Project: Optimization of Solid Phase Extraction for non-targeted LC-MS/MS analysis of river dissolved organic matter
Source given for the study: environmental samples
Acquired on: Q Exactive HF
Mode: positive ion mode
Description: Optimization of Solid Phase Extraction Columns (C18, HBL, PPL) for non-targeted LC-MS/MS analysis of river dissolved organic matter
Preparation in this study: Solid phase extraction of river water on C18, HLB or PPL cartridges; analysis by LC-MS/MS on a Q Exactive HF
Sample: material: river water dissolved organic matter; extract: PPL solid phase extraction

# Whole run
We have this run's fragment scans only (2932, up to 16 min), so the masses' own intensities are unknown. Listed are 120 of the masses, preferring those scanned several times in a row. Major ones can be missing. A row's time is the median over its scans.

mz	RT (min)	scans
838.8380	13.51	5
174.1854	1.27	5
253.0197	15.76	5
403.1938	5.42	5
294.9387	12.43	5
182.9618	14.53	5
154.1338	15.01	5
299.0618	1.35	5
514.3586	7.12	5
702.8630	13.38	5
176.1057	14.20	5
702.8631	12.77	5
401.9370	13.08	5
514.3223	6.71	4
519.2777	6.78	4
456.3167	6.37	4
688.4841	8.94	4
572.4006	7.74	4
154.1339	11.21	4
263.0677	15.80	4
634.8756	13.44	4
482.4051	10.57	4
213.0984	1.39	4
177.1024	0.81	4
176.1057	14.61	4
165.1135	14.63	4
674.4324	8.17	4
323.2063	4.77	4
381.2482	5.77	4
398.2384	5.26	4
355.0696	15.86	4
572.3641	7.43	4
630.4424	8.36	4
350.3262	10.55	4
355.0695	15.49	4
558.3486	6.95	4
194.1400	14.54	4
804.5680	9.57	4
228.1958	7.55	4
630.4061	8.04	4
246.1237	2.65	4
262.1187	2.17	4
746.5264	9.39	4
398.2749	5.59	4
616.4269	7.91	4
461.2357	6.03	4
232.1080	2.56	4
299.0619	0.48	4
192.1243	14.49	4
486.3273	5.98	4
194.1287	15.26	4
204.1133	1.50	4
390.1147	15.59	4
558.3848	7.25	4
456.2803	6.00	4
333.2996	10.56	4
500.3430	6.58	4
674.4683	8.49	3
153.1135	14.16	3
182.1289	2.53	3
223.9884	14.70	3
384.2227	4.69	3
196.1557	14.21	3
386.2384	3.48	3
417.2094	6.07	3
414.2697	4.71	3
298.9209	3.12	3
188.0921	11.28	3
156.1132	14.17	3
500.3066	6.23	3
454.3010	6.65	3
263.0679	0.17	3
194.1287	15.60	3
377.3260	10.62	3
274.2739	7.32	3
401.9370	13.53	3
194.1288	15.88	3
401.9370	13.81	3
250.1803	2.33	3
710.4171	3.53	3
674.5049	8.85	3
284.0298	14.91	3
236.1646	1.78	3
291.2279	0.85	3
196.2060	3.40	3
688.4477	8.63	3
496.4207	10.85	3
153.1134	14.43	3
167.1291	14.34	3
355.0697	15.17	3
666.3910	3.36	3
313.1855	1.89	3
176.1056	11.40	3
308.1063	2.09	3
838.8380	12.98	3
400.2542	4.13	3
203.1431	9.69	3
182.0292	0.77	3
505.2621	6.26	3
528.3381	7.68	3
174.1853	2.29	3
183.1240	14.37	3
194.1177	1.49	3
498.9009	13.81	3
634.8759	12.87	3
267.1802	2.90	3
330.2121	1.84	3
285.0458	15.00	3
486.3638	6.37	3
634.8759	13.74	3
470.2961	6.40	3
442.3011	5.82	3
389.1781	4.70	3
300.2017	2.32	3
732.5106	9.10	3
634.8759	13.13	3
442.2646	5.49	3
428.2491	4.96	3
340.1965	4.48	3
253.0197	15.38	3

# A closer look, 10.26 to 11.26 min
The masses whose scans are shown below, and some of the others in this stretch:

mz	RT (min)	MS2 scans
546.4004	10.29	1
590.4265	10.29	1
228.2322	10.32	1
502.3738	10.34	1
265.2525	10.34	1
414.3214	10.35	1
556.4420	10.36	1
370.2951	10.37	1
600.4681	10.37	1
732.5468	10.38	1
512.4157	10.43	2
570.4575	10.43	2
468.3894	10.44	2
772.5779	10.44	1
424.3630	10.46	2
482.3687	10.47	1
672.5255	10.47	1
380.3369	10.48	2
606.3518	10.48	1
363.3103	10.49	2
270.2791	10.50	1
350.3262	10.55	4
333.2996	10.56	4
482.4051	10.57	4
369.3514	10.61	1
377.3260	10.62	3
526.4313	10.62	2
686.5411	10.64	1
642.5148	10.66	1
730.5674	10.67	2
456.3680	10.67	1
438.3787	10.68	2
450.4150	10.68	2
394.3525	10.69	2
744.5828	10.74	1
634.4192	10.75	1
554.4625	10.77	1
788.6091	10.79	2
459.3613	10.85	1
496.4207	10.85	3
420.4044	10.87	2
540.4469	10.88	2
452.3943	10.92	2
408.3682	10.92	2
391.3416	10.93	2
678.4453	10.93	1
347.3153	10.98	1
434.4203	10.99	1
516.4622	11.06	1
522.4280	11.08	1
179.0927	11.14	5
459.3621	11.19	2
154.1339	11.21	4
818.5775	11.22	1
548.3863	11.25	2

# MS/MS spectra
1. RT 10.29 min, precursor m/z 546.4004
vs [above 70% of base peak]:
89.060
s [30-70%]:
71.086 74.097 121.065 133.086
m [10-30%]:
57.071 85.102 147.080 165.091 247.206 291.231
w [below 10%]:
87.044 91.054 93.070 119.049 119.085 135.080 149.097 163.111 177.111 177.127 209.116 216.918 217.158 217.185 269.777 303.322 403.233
Composition C29H56NO8+; not identified further. (p = 1.00). Likely class: Phenol ethers.
Peaks: 57.071 = C4H9+ | 71.086 = C5H11+ | 85.102 = C6H13+ | 87.044 = C4H7O2+ | 121.065 = C8H9O+ | 147.080 = C10H11O+ | 165.091 = C10H13O2+ | 247.206 = C17H27O+ | 291.231 = C19H31O2+

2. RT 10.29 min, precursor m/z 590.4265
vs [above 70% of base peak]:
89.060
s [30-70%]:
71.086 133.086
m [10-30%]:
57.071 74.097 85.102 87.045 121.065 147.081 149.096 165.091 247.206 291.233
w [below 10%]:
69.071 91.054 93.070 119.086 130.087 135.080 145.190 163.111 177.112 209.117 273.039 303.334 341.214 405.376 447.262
C31H60NO9+; most likely C31H56O9 as [M+NH4]+. No structure assigned. (p = 0.97). Likely class: Phenol ethers.
Structure candidates for C31H56O9 [M+NH4]+, most likely first: CCCCCCCCCc1ccc(OCCOCCOCCOCCOCCOCCOCCOCCO)cc1, p=0.42 | CCCCCCC(C)(C)c1ccc(OCCOCCOCCOCCOCCOCCOCCOCCO)cc1, p=0.07 | CCC(C)CCC(CC)c1ccc(OCCOCCOCCOCCOCCOCCOCCOCCO)cc1, p=0.03 | other, p=0.48
Peaks: 57.071 = C4H9+ | 71.086 = C5H11+ | 85.102 = C6H13+ | 87.045 = C4H7O2+ | 121.065 = C8H9O+ | 147.081 = C10H11O+ | 149.096 = C10H13O+ | 165.091 = C10H13O2+ | 209.117 = C12H17O3+ | 247.206 = C17H27O+ | 291.233 = C19H31O2+

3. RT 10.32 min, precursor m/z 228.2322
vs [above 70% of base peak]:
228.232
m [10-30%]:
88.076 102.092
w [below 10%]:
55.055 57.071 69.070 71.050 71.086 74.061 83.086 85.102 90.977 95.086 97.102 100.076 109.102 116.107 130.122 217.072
[M+H]+ of C14H29NO: Tetradecanamide, CCCCCCCCCCCCCC(N)=O, or an isomer much like it. (p = 0.92). Likely class: Fatty Acyls.
Peaks: 55.055 = C4H7+ (loss of C10H23NO) | 57.071 = C4H9+ (loss of C10H21NO) | 69.070 = C5H9+ (loss of C9H21NO) | 71.050 = C4H7O+ (loss of C10H23N) | 71.086 = C5H11+ (loss of C9H19NO) | 74.061 = C3H8NO+ (loss of C11H22) | 83.086 = C6H11+ (loss of C8H19NO) | 85.102 = C6H13+ (loss of C8H17NO) | 88.076 = C4H10NO+ (loss of C10H20) | 95.086 = C7H11+ | 97.102 = C7H13+ (loss of C7H17NO) | 100.076 = C5H10NO+ (loss of C9H20) | 102.092 = C5H12NO+ (loss of C9H18) | 109.102 = C8H13+ | 116.107 = C6H14NO+ (loss of C8H16) | 130.122 = C7H16NO+ (loss of C7H14) | 228.232 = C14H30NO+ precursor

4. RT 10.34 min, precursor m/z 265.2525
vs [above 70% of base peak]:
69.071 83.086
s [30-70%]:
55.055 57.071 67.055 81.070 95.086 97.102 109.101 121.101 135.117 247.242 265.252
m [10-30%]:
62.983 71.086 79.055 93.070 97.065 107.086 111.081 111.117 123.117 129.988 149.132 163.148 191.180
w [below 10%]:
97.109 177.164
C18H33O+; most likely C18H34O2 as [M+H-H2O]+. No structure assigned. (p = 0.93). Likely class: Fatty Acyls.
Peaks: 55.055 = C4H7+ | 57.071 = C4H9+ | 67.055 = C5H7+ (loss of C13H26O) | 69.071 = C5H9+ (loss of C13H24O) | 71.086 = C5H11+ (loss of C13H22O) | 79.055 = C6H7+ (loss of C12H26O) | 81.070 = C6H9+ (loss of C12H24O) | 83.086 = C6H11+ (loss of C12H22O) | 93.070 = C7H9+ (loss of C11H24O) | 95.086 = C7H11+ (loss of C11H22O) | 97.065 = C6H9O+ (loss of C12H24) | 97.102 = C7H13+ (loss of C11H20O) | 107.086 = C8H11+ (loss of C10H22O) | 109.101 = C8H13+ (loss of C10H20O) | 111.081 = C7H11O+ (loss of C11H22) | 111.117 = C8H15+ (loss of C10H18O) | 121.101 = C9H13+ (loss of C9H20O) | 123.117 = C9H15+ (loss of C9H18O) | 135.117 = C10H15+ (loss of C8H18O) | 149.132 = C11H17+ (loss of C7H16O) | 163.148 = C12H19+ (loss of C6H14O) | 177.164 = C13H21+ (loss of C5H12O) | 191.180 = C14H23+ (loss of C4H10O) | 247.242 = C18H31+ (loss of H2O) | 265.252 = C18H33O+ precursor

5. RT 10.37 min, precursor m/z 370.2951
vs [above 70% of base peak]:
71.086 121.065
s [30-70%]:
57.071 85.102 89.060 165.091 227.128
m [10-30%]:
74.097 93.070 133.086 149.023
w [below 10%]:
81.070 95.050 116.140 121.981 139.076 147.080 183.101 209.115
Composition C21H40NO4+; not identified further. (p = 1.00).
Peaks: 57.071 = C4H9+ | 71.086 = C5H11+ | 81.070 = C6H9+ | 85.102 = C6H13+ | 93.070 = C7H9+ | 95.050 = C6H7O+ | 121.065 = C8H9O+ | 139.076 = C8H11O2+ | 147.080 = C10H11O+ | 165.091 = C10H13O2+ | 227.128 = C12H19O4+ (loss of C9H21N)

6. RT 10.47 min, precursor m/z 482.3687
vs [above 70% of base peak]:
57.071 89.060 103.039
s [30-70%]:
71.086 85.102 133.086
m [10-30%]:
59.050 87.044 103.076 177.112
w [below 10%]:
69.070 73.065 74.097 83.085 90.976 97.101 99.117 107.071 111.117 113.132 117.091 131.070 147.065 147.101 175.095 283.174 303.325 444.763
C24H52NO8+; most likely C24H48O8 as [M+NH4]+. No structure assigned. (p = 0.98).
Structure candidates for C24H48O8 [M+NH4]+, most likely first: 3,6,9,12,15,18-Hexaoxatriacontanoic acid, CCCCCCCCCCCCOCCOCCOCCOCCOCCOCC(=O)O, p=0.24 | CCCCCCCCOCCOCCOCCOCCOCCOCC(=O)OC(C)(C)C, p=0.07 | other, p=0.69
Peaks: 57.071 = C4H9+ | 59.050 = C3H7O+ | 69.070 = C5H9+ | 71.086 = C5H11+ | 73.065 = C4H9O+ | 85.102 = C6H13+ | 87.044 = C4H7O2+ | 89.060 = C4H9O2+ | 99.117 = C7H15+ | 103.039 = C4H7O3+ | 103.076 = C5H11O2+ | 107.071 = C4H11O3+ | 113.132 = C8H17+ | 131.070 = C6H11O3+ | 133.086 = C6H13O3+ | 147.065 = C6H11O4+ | 147.101 = C7H15O3+ | 177.112 = C8H17O4+

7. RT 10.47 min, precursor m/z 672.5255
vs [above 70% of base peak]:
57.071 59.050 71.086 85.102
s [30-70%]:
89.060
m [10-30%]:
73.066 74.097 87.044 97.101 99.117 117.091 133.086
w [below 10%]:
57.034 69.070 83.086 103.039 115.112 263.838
C34H74NO11+; most likely C34H70O11 as [M+NH4]+. No structure assigned. (p = 0.95). Likely class: Organooxygen compounds.
Structure candidates for C34H70O11 [M+NH4]+, most likely first: CCCCCCCCCCOCC(C)OCC(C)OCC(C)OCC(C)OCCOCCOCCOCCOCCOCCO (in silico), p=0.15 | other, p=0.85
Peaks: 57.034 = C3H5O+ | 57.071 = C4H9+ | 59.050 = C3H7O+ | 69.070 = C5H9+ | 71.086 = C5H11+ | 73.066 = C4H9O+ | 83.086 = C6H11+ | 85.102 = C6H13+ | 87.044 = C4H7O2+ | 89.060 = C4H9O2+ | 97.101 = C7H13+ | 99.117 = C7H15+ | 103.039 = C4H7O3+ | 115.112 = C7H15O+ | 117.091 = C6H13O2+ | 133.086 = C6H13O3+

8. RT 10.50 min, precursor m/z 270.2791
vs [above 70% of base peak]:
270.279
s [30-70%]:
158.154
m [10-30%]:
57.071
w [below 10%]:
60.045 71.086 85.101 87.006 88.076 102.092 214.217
C17H36NO+; most likely C17H35NO as [M+H]+. No structure assigned. (p = 0.95).
Structure candidates for C17H35NO [M+H]+, most likely first: N,N-bis(2-ethylhexyl)formamide, CCCCC(CC)CN(C=O)CC(CC)CCCC, p=0.28 | N,N-dioctylformamide, CCCCCCCCN(C=O)CCCCCCCC, p=0.06 | N-octylnonanamide, CCCCCCCCNC(=O)CCCCCCCC, p=0.04 | other, p=0.62
Peaks: 57.071 = C4H9+ | 60.045 = C2H6NO+ | 71.086 = C5H11+ (loss of C12H25NO) | 88.076 = C4H10NO+ (loss of C13H26) | 102.092 = C5H12NO+ (loss of C12H24) | 158.154 = C9H20NO+ (loss of C8H16) | 270.279 = C17H36NO+ precursor

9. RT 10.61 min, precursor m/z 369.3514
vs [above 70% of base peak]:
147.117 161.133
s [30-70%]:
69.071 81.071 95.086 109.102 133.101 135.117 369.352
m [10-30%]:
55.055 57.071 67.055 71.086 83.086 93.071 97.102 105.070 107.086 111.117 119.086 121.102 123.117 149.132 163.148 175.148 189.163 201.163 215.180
Composition C27H45+; not identified further. (p = 1.00). Likely class: Steroids and steroid derivatives.
Peaks: 55.055 = C4H7+ | 57.071 = C4H9+ | 67.055 = C5H7+ | 69.071 = C5H9+ | 71.086 = C5H11+ | 81.071 = C6H9+ | 83.086 = C6H11+ | 93.071 = C7H9+ | 95.086 = C7H11+ | 97.102 = C7H13+ | 105.070 = C8H9+ | 107.086 = C8H11+ | 109.102 = C8H13+ | 111.117 = C8H15+ | 119.086 = C9H11+ | 121.102 = C9H13+ | 123.117 = C9H15+ | 133.101 = C10H13+ | 135.117 = C10H15+ | 147.117 = C11H15+ | 149.132 = C11H17+ | 161.133 = C12H17+ | 163.148 = C12H19+ | 175.148 = C13H19+ (loss of C14H26) | 189.163 = C14H21+ (loss of C13H24) | 215.180 = C16H23+ (loss of C11H22) | 369.352 = C27H45+ precursor

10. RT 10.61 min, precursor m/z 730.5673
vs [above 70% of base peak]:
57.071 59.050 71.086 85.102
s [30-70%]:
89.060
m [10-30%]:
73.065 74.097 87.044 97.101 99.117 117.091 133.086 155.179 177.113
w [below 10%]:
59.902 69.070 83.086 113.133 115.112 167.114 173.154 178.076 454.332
C37H80NO12+; most likely C37H76O12 as [M+NH4]+. No structure assigned. (p = 0.96). Likely class: Organooxygen compounds.
Structure candidates for C37H76O12 [M+NH4]+, most likely first: CCCCCCCCCCCCOCC(C)OCC(C)OCC(C)OCCOCCOCCOCCOCCOCCOCCOCCO (in silico), p=0.12 | CCCCCCCCCCCCCCCOCCOCCOCCOCCOCCOCCOCCOCCOCCOCCOCCO, p=0.06 | other, p=0.82
Peaks: 57.071 = C4H9+ | 59.050 = C3H7O+ | 69.070 = C5H9+ | 71.086 = C5H11+ | 73.065 = C4H9O+ | 83.086 = C6H11+ | 85.102 = C6H13+ | 87.044 = C4H7O2+ | 89.060 = C4H9O2+ | 97.101 = C7H13+ | 99.117 = C7H15+ | 113.133 = C8H17+ | 115.112 = C7H15O+ | 117.091 = C6H13O2+ | 133.086 = C6H13O3+ | 155.179 = C11H23+ | 173.154 = C10H21O2+ | 177.113 = C8H17O4+

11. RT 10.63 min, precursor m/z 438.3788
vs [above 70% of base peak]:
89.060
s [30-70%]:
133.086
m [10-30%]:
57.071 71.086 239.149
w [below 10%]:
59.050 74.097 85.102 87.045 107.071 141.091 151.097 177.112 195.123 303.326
C23H52NO6+; most likely C23H48O6 as [M+NH4]+. No structure assigned. (p = 0.97). Likely class: Organooxygen compounds.
Peaks: 57.071 = C4H9+ | 71.086 = C5H11+ | 85.102 = C6H13+ | 151.097 = C6H15O4+ | 239.149 = C10H23O6+ (loss of C13H29N)

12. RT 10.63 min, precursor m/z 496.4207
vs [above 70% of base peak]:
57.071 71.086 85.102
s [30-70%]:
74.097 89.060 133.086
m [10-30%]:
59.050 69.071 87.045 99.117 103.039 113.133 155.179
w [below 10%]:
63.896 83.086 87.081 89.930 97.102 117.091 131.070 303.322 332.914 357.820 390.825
Composition C26H58NO7+; not identified further. (p = 0.98). Likely class: Organooxygen compounds.
Peaks: 57.071 = C4H9+ | 59.050 = C3H7O+ | 69.071 = C5H9+ | 71.086 = C5H11+ | 83.086 = C6H11+ | 85.102 = C6H13+ | 87.045 = C4H7O2+ | 87.081 = C5H11O+ | 97.102 = C7H13+ | 99.117 = C7H15+ | 103.039 = C4H7O3+ | 113.133 = C8H17+ | 117.091 = C6H13O2+ | 131.070 = C6H11O3+ | 155.179 = C11H23+

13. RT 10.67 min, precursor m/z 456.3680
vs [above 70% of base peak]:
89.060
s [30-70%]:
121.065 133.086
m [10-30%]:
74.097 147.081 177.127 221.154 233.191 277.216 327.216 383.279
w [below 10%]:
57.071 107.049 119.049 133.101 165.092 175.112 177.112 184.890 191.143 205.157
C26H50NO5+; most likely C26H46O5 as [M+NH4]+. No structure assigned. (p = 0.95).
Peaks: 57.071 = C4H9+ | 107.049 = C7H7O+ | 119.049 = C8H7O+ | 121.065 = C8H9O+ | 133.101 = C10H13+ | 147.081 = C10H11O+ | 165.092 = C10H13O2+ | 175.112 = C12H15O+ | 177.127 = C12H17O+ | 191.143 = C13H19O+ | 221.154 = C14H21O2+ | 233.191 = C16H25O+ | 327.216 = C18H31O5+ (loss of C8H19N) | 383.279 = C22H39O5+ (loss of C4H11N)

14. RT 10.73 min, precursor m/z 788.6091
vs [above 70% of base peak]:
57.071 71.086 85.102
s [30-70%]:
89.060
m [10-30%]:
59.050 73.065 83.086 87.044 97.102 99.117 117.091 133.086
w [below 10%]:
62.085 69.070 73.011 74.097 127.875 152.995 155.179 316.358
C40H86NO13+; most likely C40H82O13 as [M+NH4]+. No structure assigned. (p = 0.95). Likely class: Organooxygen compounds.
Peaks: 57.071 = C4H9+ | 59.050 = C3H7O+ | 69.070 = C5H9+ | 71.086 = C5H11+ | 73.065 = C4H9O+ | 83.086 = C6H11+ | 85.102 = C6H13+ | 87.044 = C4H7O2+ | 89.060 = C4H9O2+ | 97.102 = C7H13+ | 99.117 = C7H15+ | 117.091 = C6H13O2+ | 133.086 = C6H13O3+ | 155.179 = C11H23+

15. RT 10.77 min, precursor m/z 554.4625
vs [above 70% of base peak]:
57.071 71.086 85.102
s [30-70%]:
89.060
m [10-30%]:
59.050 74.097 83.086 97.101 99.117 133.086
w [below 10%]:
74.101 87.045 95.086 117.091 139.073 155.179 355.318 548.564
Composition C29H64NO8+; not identified further. (p = 0.99). Likely class: Organooxygen compounds.
Peaks: 57.071 = C4H9+ | 59.050 = C3H7O+ | 71.086 = C5H11+ | 83.086 = C6H11+ | 85.102 = C6H13+ | 87.045 = C4H7O2+ | 95.086 = C7H11+ | 97.101 = C7H13+ | 99.117 = C7H15+ | 117.091 = C6H13O2+ | 155.179 = C11H23+

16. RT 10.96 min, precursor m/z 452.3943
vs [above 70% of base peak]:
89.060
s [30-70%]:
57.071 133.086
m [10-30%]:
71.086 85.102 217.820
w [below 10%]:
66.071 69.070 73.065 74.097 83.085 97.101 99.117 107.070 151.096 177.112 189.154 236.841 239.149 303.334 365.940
Tentatively CCCCCCCCCCCCCCOCCOCCOCCOCCOCCO or a related isomer (C24H50O6, [M+NH4]+). (p = 0.53). Likely class: Organooxygen compounds.
Peaks: 57.071 = C4H9+ | 71.086 = C5H11+ | 85.102 = C6H13+ | 239.149 = C10H23O6+

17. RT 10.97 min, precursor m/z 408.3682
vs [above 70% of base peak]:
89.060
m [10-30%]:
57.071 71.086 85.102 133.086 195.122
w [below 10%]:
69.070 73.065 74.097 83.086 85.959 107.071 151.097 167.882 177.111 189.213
Tentatively 2-[2-[2-(2-tetradecoxyethoxy)ethoxy]ethoxy]ethanol, CCCCCCCCCCCCCCOCCOCCOCCOCCO or a related isomer (C22H46O5, [M+NH4]+). (p = 0.68). Likely class: Organooxygen compounds.
Peaks: 57.071 = C4H9+ | 71.086 = C5H11+ | 73.065 = C4H9O+ | 83.086 = C6H11+ | 85.102 = C6H13+ | 107.071 = C4H11O3+ | 151.097 = C6H15O4+ | 195.122 = C8H19O5+

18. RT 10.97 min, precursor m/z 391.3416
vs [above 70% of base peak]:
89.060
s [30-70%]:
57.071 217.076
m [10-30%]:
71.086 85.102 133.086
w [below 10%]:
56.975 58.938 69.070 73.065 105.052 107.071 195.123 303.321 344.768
Comes out with scan 17, and together they fit one molecule, C22H46O5, as [M+NH4]+ there and [M+H]+ here. Tentatively 2-[2-[2-(2-tetradecoxyethoxy)ethoxy]ethoxy]ethanol, CCCCCCCCCCCCCCOCCOCCOCCOCCO or a related isomer (C22H46O5, [M+H]+). (p = 0.63). Likely class: Organooxygen compounds.
Peaks: 57.071 = C4H9+ | 69.070 = C5H9+ | 71.086 = C5H11+ | 73.065 = C4H9O+ | 85.102 = C6H13+ | 107.071 = C4H11O3+ | 195.123 = C8H19O5+ (loss of C14H28)

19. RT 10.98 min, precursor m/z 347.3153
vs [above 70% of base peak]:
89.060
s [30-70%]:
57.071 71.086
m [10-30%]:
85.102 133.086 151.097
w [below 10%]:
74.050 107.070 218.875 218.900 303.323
[M+H]+ of C20H42O4; probably 2-[2-(2-tetradecoxyethoxy)ethoxy]ethanol, CCCCCCCCCCCCCCOCCOCCOCCO or a near isomer. (p = 0.71). Likely class: Organooxygen compounds.
Peaks: 57.071 = C4H9+ | 71.086 = C5H11+ | 85.102 = C6H13+ | 151.097 = C6H15O4+ (loss of C14H28)

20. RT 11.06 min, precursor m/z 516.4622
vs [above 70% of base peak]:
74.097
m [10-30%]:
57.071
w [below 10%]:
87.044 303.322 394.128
Ion formula probably C30H62NO5+. This scan alone may not settle the call. (p = 0.81).
Peaks: 57.071 = C4H9+ | 74.097 = C4H12N+ | 87.044 = C4H7O2+

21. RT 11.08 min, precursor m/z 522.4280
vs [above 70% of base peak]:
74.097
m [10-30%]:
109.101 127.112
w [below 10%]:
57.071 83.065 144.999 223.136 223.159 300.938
By mass alone: 127.112 C8H15O+, 109.101 C8H13+. Formula: undetermined. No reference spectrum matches.

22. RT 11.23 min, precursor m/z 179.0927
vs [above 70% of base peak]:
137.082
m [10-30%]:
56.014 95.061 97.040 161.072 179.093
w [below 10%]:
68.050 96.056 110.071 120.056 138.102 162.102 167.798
C8H11N4O+; most likely C8H10N4O as [M+H]+. No structure assigned. (p = 0.88).
Peaks: 56.014 = C2H2NO+ (loss of C6H9N3) | 68.050 = C4H6N+ (loss of C4H5N3O) | 95.061 = C5H7N2+ (loss of C3H4N2O) | 97.040 = C4H5N2O+ (loss of C4H6N2) | 120.056 = C6H6N3+ (loss of C2H5NO) | 137.082 = C6H9N4+ (loss of C2H2O) | 179.093 = C8H11N4O+ precursor

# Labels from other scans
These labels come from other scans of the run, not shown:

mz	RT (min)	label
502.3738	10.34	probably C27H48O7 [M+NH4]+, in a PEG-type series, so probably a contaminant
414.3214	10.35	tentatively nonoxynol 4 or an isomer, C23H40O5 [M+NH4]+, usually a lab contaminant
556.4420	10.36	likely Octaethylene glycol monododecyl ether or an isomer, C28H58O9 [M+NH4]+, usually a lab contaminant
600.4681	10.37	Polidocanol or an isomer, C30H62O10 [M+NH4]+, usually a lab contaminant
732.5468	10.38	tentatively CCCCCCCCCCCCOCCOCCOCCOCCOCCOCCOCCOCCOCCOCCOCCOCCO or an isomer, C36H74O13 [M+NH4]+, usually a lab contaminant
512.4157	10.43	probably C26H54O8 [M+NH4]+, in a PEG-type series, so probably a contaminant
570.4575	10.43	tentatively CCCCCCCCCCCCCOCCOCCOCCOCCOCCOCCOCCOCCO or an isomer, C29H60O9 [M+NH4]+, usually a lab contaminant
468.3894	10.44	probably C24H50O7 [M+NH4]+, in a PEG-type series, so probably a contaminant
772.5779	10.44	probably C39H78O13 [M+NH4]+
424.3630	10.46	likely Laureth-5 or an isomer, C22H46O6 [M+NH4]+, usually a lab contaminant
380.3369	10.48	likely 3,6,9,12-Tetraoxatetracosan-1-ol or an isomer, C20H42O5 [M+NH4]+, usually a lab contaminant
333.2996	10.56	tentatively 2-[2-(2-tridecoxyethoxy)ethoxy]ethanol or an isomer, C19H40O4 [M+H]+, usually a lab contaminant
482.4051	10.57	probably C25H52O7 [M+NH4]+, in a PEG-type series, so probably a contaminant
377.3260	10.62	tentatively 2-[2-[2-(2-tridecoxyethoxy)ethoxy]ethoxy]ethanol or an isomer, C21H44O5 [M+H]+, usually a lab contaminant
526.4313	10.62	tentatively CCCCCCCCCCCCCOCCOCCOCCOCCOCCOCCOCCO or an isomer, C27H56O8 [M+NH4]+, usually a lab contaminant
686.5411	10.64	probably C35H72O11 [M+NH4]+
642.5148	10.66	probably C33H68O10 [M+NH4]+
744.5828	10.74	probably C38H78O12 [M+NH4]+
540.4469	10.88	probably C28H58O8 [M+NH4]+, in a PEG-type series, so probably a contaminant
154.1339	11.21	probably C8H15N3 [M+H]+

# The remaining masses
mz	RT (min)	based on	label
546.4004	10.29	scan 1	C29H56NO8+, in a PEG-type series, so probably a contaminant
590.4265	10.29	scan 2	probably C31H56O9 [M+NH4]+, in a PEG-type series, so probably a contaminant
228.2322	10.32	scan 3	Tetradecanamide or an isomer, C14H29NO [M+H]+, usually a lab contaminant
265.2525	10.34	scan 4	probably C18H34O2 [M+H-H2O]+
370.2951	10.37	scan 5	C21H40NO4+, in a PEG-type series, so probably a contaminant
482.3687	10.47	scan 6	probably C24H48O8 [M+NH4]+
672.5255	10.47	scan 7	probably C34H70O11 [M+NH4]+
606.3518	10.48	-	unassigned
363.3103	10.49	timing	probably [M+H]+ of the molecule that gives 380.3369 (likely 3,6,9,12-Tetraoxatetracosan-1-ol or an isomer), usually a lab contaminant
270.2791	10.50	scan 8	probably C17H35NO [M+H]+
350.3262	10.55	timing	probably [M+NH4]+ of the molecule that gives 333.2996 (tentatively 2-[2-(2-tridecoxyethoxy)ethoxy]ethanol or an isomer), usually a lab contaminant
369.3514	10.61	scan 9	C27H45+
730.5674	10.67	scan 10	probably C37H76O12 [M+NH4]+
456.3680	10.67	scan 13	probably C26H46O5 [M+NH4]+
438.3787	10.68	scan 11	probably C23H48O6 [M+NH4]+, in a PEG-type series, so probably a contaminant
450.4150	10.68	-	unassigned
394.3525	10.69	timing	probably [M+NH4]+ of the molecule that gives 377.3260 (C21H44O5), usually a lab contaminant
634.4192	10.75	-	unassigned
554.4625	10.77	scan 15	C29H64NO8+
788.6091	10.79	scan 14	probably C40H82O13 [M+NH4]+
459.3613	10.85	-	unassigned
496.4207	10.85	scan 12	C26H58NO7+, in a PEG-type series, so probably a contaminant
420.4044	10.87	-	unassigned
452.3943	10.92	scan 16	tentatively CCCCCCCCCCCCCCOCCOCCOCCOCCOCCO or an isomer, C24H50O6 [M+NH4]+, usually a lab contaminant
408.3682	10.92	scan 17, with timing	probably [M+NH4]+ of the molecule that gives 391.3416 (C22H46O5), usually a lab contaminant
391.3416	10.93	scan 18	tentatively 2-[2-[2-(2-tetradecoxyethoxy)ethoxy]ethoxy]ethanol or an isomer, C22H46O5 [M+H]+, usually a lab contaminant
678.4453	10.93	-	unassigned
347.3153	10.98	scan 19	likely 2-[2-(2-tetradecoxyethoxy)ethoxy]ethanol or an isomer, C20H42O4 [M+H]+, usually a lab contaminant
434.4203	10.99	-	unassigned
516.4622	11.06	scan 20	tentatively C30H62NO5+
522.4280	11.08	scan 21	unassigned
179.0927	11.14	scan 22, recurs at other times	probably C8H10N4O [M+H]+ (perhaps background, or a peak's tail)
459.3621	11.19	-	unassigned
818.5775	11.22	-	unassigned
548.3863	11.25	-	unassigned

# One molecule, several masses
- At 10.48 min, 2 masses probably come from one molecule, likely 3,6,9,12-Tetraoxatetracosan-1-ol or an isomer (C20H42O5), usually a lab contaminant: 380.3369 [M+NH4]+ and 363.3103 [M+H]+.
- At 10.56 min, 2 masses probably come from one molecule, tentatively 2-[2-(2-tridecoxyethoxy)ethoxy]ethanol or an isomer (C19H40O4), usually a lab contaminant: 333.2996 [M+H]+ and 350.3262 [M+NH4]+.
- At 10.62 min, 2 masses probably come from one molecule, tentatively 2-[2-[2-(2-tridecoxyethoxy)ethoxy]ethoxy]ethanol or an isomer (C21H44O5), usually a lab contaminant: 377.3260 [M+H]+ and 394.3525 [M+NH4]+.
- At 10.93 min, 2 masses probably come from one molecule, tentatively 2-[2-[2-(2-tetradecoxyethoxy)ethoxy]ethoxy]ethanol or an isomer (C22H46O5), usually a lab contaminant: 391.3416 [M+H]+ and 408.3682 [M+NH4]+.